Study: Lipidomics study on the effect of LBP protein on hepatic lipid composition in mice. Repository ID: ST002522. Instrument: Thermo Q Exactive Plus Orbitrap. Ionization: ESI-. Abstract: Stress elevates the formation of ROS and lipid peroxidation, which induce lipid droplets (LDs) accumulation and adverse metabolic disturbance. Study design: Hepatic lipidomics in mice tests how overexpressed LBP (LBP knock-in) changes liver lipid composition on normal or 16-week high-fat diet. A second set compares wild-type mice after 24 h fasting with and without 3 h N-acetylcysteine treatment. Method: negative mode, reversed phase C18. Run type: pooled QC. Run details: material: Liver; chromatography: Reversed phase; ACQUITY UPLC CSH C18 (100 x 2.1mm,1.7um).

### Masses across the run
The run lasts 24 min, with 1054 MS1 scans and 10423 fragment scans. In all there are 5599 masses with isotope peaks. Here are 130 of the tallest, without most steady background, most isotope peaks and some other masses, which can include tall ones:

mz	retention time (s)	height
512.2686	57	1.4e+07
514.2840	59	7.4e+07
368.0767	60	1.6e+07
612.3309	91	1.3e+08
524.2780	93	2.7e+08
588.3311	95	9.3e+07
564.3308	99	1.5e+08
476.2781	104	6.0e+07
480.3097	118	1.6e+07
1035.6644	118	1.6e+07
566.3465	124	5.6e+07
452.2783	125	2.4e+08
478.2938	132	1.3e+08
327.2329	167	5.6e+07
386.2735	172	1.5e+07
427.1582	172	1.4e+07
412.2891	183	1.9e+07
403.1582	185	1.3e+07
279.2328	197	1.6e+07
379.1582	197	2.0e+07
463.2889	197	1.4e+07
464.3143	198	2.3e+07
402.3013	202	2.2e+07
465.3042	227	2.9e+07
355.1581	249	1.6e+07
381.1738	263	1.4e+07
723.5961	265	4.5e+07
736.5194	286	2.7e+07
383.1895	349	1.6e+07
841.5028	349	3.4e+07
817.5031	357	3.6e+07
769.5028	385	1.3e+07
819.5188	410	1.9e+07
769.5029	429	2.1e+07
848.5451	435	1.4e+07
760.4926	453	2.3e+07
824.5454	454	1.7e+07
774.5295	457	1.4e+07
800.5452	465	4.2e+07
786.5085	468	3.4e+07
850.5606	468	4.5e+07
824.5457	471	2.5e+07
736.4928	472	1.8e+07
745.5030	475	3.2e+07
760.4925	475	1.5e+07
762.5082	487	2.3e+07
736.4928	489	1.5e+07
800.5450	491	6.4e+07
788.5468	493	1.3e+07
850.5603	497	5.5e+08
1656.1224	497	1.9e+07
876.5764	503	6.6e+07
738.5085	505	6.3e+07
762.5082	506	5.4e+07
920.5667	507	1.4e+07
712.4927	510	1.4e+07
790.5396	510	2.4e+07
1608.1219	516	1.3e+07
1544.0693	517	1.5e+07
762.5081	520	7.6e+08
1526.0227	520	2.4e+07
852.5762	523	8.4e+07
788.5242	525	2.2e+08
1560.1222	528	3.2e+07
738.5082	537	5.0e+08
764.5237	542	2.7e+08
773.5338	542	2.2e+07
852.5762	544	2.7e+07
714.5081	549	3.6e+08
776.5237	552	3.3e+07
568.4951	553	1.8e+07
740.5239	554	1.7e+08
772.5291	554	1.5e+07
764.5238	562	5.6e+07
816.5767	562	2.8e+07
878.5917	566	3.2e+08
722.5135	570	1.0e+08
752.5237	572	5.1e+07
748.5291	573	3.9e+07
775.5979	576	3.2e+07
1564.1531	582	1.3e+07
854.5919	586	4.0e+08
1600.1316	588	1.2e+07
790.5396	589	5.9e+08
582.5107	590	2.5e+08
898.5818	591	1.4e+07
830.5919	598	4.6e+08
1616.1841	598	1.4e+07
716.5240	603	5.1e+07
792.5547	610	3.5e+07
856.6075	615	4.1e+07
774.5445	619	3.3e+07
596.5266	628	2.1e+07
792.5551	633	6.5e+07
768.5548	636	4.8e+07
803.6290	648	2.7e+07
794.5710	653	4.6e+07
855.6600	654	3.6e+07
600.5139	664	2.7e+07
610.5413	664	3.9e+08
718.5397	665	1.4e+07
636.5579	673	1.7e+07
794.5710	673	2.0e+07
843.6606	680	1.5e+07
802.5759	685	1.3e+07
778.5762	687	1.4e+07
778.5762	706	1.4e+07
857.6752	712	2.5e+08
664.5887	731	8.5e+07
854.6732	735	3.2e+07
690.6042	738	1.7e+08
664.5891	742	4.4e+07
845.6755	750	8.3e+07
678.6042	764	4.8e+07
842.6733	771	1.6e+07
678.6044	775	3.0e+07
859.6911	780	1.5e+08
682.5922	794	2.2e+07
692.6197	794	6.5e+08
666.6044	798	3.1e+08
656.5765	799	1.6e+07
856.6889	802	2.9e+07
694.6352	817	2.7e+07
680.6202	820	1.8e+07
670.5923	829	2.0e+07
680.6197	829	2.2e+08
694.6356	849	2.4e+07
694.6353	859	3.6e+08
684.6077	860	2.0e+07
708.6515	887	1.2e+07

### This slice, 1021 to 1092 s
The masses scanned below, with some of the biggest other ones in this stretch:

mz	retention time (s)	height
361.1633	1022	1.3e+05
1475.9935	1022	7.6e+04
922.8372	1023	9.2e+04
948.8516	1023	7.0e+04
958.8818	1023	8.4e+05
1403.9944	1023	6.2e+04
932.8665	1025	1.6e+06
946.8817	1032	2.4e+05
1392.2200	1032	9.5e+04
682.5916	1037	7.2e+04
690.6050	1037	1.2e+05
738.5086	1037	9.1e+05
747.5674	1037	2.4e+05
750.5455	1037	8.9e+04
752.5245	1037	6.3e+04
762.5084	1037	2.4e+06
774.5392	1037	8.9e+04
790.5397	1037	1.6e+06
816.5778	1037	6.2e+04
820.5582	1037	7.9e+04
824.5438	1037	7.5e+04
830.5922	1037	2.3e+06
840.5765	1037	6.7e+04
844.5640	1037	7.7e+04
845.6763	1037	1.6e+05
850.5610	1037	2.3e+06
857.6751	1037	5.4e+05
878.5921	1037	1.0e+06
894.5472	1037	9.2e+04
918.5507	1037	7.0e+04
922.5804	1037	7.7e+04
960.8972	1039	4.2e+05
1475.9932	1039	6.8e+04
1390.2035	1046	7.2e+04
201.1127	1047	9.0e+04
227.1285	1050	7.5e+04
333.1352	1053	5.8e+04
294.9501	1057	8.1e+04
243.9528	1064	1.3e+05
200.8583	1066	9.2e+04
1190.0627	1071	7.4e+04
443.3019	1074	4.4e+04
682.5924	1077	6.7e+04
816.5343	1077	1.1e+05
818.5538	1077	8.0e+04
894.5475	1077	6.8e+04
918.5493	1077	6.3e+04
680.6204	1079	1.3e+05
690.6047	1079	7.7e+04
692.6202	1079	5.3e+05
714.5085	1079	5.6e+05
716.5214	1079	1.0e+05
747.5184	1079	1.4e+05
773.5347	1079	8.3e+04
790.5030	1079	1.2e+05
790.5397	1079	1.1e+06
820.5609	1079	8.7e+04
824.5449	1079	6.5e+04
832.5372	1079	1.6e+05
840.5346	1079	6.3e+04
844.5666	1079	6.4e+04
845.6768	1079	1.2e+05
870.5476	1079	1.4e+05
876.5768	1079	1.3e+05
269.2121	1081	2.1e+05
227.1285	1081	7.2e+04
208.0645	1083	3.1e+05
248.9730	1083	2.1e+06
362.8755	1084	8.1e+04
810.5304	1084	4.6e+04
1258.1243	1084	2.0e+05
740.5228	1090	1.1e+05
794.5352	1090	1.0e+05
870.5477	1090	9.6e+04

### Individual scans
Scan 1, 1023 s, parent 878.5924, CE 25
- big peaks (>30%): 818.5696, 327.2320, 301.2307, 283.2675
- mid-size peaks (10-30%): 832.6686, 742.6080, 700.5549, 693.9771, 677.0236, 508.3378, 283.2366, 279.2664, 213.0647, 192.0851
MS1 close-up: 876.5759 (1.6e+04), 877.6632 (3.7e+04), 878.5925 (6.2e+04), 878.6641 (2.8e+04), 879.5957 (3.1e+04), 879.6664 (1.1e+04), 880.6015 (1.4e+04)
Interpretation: Lipid PC 40:6 (C48H84NO8P, [M+HCOO]-); chains and positions are not fixed.
Annotated peaks:
213.0647: C9H11NO5-•
327.2320: C22H31O2-
700.5549: C44H77O4P-•
818.5696: C47H81NO8P- loss of C2H4O2

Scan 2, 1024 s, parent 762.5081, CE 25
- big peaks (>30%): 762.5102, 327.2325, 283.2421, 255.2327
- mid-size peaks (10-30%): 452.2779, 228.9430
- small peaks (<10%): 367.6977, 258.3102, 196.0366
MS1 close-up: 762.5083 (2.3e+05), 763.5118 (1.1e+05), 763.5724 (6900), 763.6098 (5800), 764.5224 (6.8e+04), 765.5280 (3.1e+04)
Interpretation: Fragments are those of a phosphatidylethanolamine. Mass fits PE 16:0_22:6, C43H74NO8P, as [M-H]-.
Annotated peaks:
255.2327: C16H31O2-
283.2421: C21H31-
327.2325: C22H31O2-
452.2779: C21H43NO7P-
762.5102: C43H73NO8P- (precursor)

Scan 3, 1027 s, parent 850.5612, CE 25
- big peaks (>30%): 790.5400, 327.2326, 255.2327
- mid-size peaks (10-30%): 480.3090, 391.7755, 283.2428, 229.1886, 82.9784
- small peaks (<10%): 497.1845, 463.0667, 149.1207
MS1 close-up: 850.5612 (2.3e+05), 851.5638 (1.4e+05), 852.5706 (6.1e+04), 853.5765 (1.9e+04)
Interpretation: phosphatidylcholine; PC 16:0_22:6; C46H80NO8P; [M+HCOO]-.
Annotated peaks:
255.2327: C16H31O2-
283.2428: C21H31-
327.2326: C22H31O2-
480.3090: C23H47NO7P-
790.5400: C45H77NO8P- loss of C2H4O2

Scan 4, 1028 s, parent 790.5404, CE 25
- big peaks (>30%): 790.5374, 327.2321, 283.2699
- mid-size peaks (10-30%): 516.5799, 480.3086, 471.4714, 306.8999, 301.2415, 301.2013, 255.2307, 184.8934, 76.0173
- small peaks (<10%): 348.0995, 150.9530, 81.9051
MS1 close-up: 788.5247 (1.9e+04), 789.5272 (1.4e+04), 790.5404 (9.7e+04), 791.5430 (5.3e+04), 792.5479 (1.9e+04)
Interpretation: Ion C45H77NO8P-, likely [M-H]- of C45H78NO8P; structure open. Class: Glycerophospholipids.
Annotated peaks:
301.2013: C16H29O5-
301.2415: C20H31NO-•
327.2321: C22H31O2-
348.0995: C17H19NO5P-
480.3086: C23H47NO7P-
790.5374: C45H77NO8P- (precursor)

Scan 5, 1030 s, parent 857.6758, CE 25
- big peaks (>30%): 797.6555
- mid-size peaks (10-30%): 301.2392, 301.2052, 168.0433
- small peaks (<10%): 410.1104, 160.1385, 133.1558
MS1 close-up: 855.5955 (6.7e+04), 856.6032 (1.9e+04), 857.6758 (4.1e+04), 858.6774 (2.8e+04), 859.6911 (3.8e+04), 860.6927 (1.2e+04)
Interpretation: [M+HCOO]- of SM 42:2;O2, C47H93N2O6P (rule-based lipid annotation).
Annotated peaks:
168.0433: C4H11NO4P-
301.2392: C17H33O4-
797.6555: C46H90N2O6P- loss of C2H4O2

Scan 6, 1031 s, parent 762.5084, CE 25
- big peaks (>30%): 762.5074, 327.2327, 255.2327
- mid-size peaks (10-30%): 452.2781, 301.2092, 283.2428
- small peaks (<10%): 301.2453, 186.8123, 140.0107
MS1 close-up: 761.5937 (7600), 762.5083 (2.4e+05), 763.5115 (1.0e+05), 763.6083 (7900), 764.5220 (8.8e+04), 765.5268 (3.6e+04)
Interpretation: Lipid: PE 16:0_22:6 (C43H74NO8P, [M-H]-). Double-bond positions are not determined.
Annotated peaks:
255.2327: C16H31O2-
283.2428: C21H31-
327.2327: C22H31O2-
452.2781: C21H43NO7P-
762.5074: C43H73NO8P- (precursor)

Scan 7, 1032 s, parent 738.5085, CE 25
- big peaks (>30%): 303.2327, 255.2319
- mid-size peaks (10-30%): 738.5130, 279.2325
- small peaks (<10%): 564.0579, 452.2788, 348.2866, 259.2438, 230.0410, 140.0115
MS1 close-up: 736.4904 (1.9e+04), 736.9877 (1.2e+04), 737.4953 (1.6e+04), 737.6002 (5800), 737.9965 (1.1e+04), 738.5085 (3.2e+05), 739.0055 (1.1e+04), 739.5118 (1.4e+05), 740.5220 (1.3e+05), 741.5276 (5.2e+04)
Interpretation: Lipid: PE 16:0_20:4 (C41H74NO8P, [M-H]-).
Annotated peaks:
140.0115: C2H7NO4P-
255.2319: C16H31O2-
259.2438: C19H31-
279.2325: C18H31O2-
303.2327: C20H31O2-
452.2788: C21H43NO7P-
738.5130: C41H73NO8P- (precursor)

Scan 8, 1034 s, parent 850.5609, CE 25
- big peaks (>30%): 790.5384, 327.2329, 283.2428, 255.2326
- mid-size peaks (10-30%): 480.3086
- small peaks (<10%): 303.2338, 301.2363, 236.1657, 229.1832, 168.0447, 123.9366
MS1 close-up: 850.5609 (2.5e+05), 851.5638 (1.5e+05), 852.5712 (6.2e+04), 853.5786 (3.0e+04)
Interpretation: [M+HCOO]- of PC 16:0_22:6, C46H80NO8P (rule-based lipid annotation).
Annotated peaks:
168.0447: C11H6NO-
236.1657: C14H22NO2-
255.2326: C16H31O2-
283.2428: C21H31-
327.2329: C22H31O2-
480.3086: C23H47NO7P-
790.5384: C45H77NO8P- loss of C2H4O2

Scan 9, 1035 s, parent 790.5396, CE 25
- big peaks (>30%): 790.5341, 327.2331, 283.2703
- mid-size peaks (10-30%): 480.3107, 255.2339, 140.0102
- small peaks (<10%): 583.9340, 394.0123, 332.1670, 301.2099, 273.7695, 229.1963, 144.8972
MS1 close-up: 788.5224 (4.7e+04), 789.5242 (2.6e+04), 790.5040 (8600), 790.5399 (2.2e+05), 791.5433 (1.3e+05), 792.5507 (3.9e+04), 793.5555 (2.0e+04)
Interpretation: Ion C45H77NO8P-, likely [M-H]- of C45H78NO8P; structure open. Class: Glycerophospholipids.
Annotated peaks:
229.1963: C17H25-
327.2331: C22H31O2-
480.3107: C30H42NO4-
790.5341: C45H77NO8P- (precursor)

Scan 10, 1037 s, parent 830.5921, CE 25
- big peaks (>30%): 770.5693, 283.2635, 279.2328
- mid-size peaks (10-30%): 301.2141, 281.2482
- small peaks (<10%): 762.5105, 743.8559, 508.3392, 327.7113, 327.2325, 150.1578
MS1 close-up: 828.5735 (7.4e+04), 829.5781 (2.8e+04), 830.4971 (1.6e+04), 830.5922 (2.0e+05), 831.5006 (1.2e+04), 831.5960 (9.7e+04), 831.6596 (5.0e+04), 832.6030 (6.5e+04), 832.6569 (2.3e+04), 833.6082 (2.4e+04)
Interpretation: [M+HCOO]- of PC 36:2, C44H84NO8P (rule-based lipid annotation).
Annotated peaks:
279.2328: C18H31O2-
281.2482: C18H33O2-
283.2635: C18H35O2-
327.2325: C22H31O2-
508.3392: C25H51NO7P-
770.5693: C43H81NO8P- loss of C2H4O2

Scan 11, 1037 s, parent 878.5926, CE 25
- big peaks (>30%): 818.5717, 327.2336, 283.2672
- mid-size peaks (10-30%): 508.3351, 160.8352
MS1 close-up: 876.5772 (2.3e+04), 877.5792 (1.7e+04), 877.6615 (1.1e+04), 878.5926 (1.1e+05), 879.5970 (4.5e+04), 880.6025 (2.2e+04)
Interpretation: Ion C49H85NO10P-, likely [M+HCOO]- of C48H84NO8P; structure open. Class: Glycerophospholipids.
Annotated peaks:
327.2336: C22H31O2-
818.5717: C47H81NO8P- loss of C2H4O2

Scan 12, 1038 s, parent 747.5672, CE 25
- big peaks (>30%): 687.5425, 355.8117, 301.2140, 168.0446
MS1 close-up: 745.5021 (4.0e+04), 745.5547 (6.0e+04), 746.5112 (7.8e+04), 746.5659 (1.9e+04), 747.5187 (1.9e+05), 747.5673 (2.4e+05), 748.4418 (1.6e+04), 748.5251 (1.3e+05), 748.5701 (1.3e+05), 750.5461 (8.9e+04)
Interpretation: Tentative composition C40H80N2O8P-.
Annotated peaks:
168.0446: C11H6NO-
301.2140: C15H29N2O4-
687.5425: C38H76N2O6P- loss of C2H4O2

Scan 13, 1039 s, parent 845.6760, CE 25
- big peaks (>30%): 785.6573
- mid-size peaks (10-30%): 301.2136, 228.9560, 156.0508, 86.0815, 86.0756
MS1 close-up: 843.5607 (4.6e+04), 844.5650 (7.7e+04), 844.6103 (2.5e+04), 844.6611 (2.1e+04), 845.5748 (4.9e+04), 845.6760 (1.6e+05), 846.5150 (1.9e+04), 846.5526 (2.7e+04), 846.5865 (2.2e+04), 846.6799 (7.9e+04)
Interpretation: Ion formula C47H94N2O8P-; adduct and structure open.

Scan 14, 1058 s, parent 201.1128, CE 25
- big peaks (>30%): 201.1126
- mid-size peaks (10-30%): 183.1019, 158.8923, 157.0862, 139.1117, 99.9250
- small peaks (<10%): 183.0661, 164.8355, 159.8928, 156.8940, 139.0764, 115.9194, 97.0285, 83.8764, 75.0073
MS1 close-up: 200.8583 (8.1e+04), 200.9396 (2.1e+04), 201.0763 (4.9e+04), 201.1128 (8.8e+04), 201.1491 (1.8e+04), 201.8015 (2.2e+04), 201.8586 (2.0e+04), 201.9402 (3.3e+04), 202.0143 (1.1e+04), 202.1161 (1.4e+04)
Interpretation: Tentative composition C10H17O4-. This scan alone may not settle the call. The spectrum may be mixed.

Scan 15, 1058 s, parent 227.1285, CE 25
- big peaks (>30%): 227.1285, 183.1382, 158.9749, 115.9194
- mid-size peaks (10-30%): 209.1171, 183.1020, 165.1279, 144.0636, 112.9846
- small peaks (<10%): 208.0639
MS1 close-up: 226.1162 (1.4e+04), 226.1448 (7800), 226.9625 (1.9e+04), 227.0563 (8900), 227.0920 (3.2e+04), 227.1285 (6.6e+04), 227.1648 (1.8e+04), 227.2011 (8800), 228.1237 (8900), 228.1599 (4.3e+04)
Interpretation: Tentatively the lipid FA 12:2;O2 (C12H20O4, [M-H]-). The spectrum may be mixed.

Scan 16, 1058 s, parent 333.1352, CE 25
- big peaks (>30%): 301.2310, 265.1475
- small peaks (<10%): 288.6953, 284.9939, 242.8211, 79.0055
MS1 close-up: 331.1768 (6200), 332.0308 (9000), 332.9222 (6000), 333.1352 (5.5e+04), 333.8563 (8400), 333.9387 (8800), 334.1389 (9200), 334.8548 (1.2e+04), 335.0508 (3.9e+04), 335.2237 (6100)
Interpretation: [M-H+HCOONa]- of C12H26O4S; probably Dodecyl sulfate, CCCCCCCCCCCCOS(=O)(=O)O or a near isomer. Another ion of the same compound would help confirm this.
Annotated peaks:
265.1475: C12H25O4S- loss of CHNaO2

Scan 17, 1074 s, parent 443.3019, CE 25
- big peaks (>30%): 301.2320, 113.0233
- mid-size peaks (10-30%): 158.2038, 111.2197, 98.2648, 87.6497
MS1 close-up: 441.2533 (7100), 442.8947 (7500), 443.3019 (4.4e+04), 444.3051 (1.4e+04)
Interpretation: Tentative composition C24H43O7-. This scan alone may not settle the call. Much of the strong signal is not assigned to this ion.

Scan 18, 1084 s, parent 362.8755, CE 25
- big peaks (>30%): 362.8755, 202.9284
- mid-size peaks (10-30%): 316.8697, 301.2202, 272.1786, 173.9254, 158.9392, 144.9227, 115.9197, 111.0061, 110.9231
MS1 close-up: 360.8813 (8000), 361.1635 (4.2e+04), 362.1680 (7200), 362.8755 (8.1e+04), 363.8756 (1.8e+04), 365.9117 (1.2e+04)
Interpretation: Likely inorganic or metal-containing ion.

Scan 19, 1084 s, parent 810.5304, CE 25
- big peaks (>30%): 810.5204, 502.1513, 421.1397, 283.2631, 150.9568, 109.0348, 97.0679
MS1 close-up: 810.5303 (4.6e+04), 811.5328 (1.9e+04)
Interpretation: Tentative composition C44H77NO10P-.

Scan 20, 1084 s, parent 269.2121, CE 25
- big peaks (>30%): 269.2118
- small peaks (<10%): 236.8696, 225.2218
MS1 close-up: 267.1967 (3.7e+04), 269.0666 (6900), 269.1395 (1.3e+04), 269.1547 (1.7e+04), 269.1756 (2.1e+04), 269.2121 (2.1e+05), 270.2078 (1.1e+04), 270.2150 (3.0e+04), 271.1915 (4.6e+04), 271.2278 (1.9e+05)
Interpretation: Tentative composition C16H29O3-.
Annotated peaks:
225.2218: C15H29O- loss of CO2
269.2118: C16H29O3- (precursor)

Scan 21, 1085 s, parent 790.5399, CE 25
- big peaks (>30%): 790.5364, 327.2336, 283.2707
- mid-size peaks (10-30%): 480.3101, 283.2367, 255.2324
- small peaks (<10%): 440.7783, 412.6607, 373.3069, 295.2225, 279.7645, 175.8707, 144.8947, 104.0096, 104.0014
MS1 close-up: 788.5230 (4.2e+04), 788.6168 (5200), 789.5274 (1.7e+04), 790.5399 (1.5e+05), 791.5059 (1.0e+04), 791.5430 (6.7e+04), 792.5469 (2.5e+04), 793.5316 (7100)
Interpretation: Ion C45H77NO8P-, likely [M-H]- of C45H78NO8P; structure open. Class: Glycerophospholipids. This scan alone may not settle the call.
Annotated peaks:
255.2324: C16H31O2-
327.2336: C22H31O2-
790.5364: C45H77NO8P- (precursor)

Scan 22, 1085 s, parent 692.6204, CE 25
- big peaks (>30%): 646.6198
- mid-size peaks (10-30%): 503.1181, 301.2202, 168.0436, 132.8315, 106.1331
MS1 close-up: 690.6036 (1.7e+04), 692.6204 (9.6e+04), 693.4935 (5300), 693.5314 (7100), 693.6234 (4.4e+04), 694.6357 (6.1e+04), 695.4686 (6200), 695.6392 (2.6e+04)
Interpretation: Tentative composition C43H82NO5-.

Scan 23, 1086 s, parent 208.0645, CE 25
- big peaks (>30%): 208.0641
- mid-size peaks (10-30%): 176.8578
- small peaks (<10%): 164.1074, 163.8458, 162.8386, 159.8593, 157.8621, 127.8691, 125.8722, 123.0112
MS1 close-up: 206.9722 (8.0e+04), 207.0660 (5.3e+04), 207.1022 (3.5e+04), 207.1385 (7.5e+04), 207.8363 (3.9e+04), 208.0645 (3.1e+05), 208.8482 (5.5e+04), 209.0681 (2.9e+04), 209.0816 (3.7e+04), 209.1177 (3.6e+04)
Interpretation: Likely inorganic or metal-containing ion.

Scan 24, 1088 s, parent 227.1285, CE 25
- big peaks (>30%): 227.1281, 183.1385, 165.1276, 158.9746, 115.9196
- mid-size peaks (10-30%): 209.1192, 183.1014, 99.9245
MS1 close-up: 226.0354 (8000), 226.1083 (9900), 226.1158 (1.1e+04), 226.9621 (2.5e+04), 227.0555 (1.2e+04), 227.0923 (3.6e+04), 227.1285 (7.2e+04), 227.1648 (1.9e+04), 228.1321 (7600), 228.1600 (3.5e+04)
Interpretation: Tentatively the lipid FA 12:2;O2 (C12H20O4, [M-H]-). The spectrum may be mixed.

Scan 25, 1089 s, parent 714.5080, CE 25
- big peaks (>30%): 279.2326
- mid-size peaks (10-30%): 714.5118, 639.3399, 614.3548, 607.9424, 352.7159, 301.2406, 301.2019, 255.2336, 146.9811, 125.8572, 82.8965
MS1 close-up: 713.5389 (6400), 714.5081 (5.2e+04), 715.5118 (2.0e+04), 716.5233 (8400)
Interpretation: Ion C39H73NO8P-, likely [M-H]- of C39H74NO8P; structure open. Class: Glycerophospholipids.
Annotated peaks:
255.2336: C16H31O2-
279.2326: C18H31O2-
301.2019: C16H29O5-
301.2406: C20H31NO-•
714.5118: C39H73NO8P- (precursor)

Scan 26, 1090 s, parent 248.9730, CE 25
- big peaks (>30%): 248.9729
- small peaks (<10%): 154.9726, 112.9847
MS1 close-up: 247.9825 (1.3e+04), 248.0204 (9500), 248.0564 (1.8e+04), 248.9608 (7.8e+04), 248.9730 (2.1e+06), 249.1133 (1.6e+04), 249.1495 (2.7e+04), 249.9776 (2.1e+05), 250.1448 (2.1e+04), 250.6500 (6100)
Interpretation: Likely inorganic or metal-containing ion. This scan alone may not settle the call.

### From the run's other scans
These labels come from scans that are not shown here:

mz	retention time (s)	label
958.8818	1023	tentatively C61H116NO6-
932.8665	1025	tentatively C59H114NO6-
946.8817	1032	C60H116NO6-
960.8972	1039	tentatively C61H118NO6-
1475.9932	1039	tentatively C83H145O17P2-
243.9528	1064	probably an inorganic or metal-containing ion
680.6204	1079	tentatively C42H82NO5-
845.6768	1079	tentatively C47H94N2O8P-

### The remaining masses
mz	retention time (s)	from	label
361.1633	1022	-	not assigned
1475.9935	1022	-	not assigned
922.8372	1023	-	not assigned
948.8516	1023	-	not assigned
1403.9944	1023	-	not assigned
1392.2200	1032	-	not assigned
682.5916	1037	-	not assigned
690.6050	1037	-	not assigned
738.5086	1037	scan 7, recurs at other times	PE 16:0_20:4, C41H74NO8P [M-H]- (perhaps background, or a peak's tail)
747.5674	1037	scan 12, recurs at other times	tentatively C40H80N2O8P- (perhaps background, or a peak's tail)
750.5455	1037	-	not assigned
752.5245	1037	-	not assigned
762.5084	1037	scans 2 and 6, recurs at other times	PE 16:0_22:6, C43H74NO8P [M-H]- (perhaps background, or a peak's tail)
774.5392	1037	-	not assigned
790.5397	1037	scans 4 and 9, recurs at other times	probably C45H78NO8P [M-H]- (perhaps background, or a peak's tail)
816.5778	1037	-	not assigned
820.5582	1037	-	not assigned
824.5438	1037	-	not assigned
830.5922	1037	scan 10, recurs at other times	PC 36:2, C44H84NO8P [M+HCOO]- (perhaps background, or a peak's tail)
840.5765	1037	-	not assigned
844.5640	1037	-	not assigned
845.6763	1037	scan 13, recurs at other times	probably C47H94N2O8P- (perhaps background, or a peak's tail)
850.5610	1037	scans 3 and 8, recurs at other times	PC 16:0_22:6, C46H80NO8P [M+HCOO]- (perhaps background, or a peak's tail)
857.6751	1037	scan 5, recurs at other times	SM 42:2;O2, C47H93N2O6P [M+HCOO]- (perhaps background, or a peak's tail)
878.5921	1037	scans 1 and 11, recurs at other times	PC 40:6, C48H84NO8P [M+HCOO]- (perhaps background, or a peak's tail)
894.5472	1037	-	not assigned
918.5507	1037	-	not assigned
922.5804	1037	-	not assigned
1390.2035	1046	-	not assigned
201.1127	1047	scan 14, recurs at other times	tentatively C10H17O4- (the spectrum may be mixed) (perhaps background, or a peak's tail)
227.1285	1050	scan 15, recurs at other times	tentatively FA 12:2;O2, C12H20O4 [M-H]- (the spectrum may be mixed) (perhaps background, or a peak's tail)
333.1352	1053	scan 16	likely Dodecyl sulfate or an isomer, C12H26O4S [M-H+HCOONa]-, usually a lab contaminant
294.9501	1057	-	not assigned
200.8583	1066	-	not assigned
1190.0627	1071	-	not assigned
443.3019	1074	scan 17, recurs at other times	tentatively C24H43O7- (the spectrum may be mixed) (perhaps background, or a peak's tail)
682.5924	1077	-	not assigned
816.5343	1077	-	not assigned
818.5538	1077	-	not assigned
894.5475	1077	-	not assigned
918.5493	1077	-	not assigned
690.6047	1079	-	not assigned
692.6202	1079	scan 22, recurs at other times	tentatively C43H82NO5- (perhaps background, or a peak's tail)
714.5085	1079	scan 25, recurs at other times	probably C39H74NO8P [M-H]- (perhaps background, or a peak's tail)
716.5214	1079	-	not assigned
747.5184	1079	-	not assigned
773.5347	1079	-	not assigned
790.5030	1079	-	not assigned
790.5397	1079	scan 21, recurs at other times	probably C45H78NO8P [M-H]- (perhaps background, or a peak's tail)
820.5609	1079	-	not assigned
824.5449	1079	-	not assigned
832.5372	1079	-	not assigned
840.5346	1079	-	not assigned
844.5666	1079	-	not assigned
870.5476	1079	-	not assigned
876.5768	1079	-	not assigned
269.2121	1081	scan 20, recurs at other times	tentatively C16H29O3- (perhaps background, or a peak's tail)
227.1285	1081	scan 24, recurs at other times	tentatively FA 12:2;O2, C12H20O4 [M-H]- (the spectrum may be mixed) (perhaps background, or a peak's tail)
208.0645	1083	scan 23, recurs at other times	probably an inorganic or metal-containing ion (perhaps background, or a peak's tail)
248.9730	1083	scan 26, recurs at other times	probably an inorganic or metal-containing ion (perhaps background, or a peak's tail)
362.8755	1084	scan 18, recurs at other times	probably an inorganic or metal-containing ion (perhaps background, or a peak's tail)
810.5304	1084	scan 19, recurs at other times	tentatively C44H77NO10P- (perhaps background, or a peak's tail)
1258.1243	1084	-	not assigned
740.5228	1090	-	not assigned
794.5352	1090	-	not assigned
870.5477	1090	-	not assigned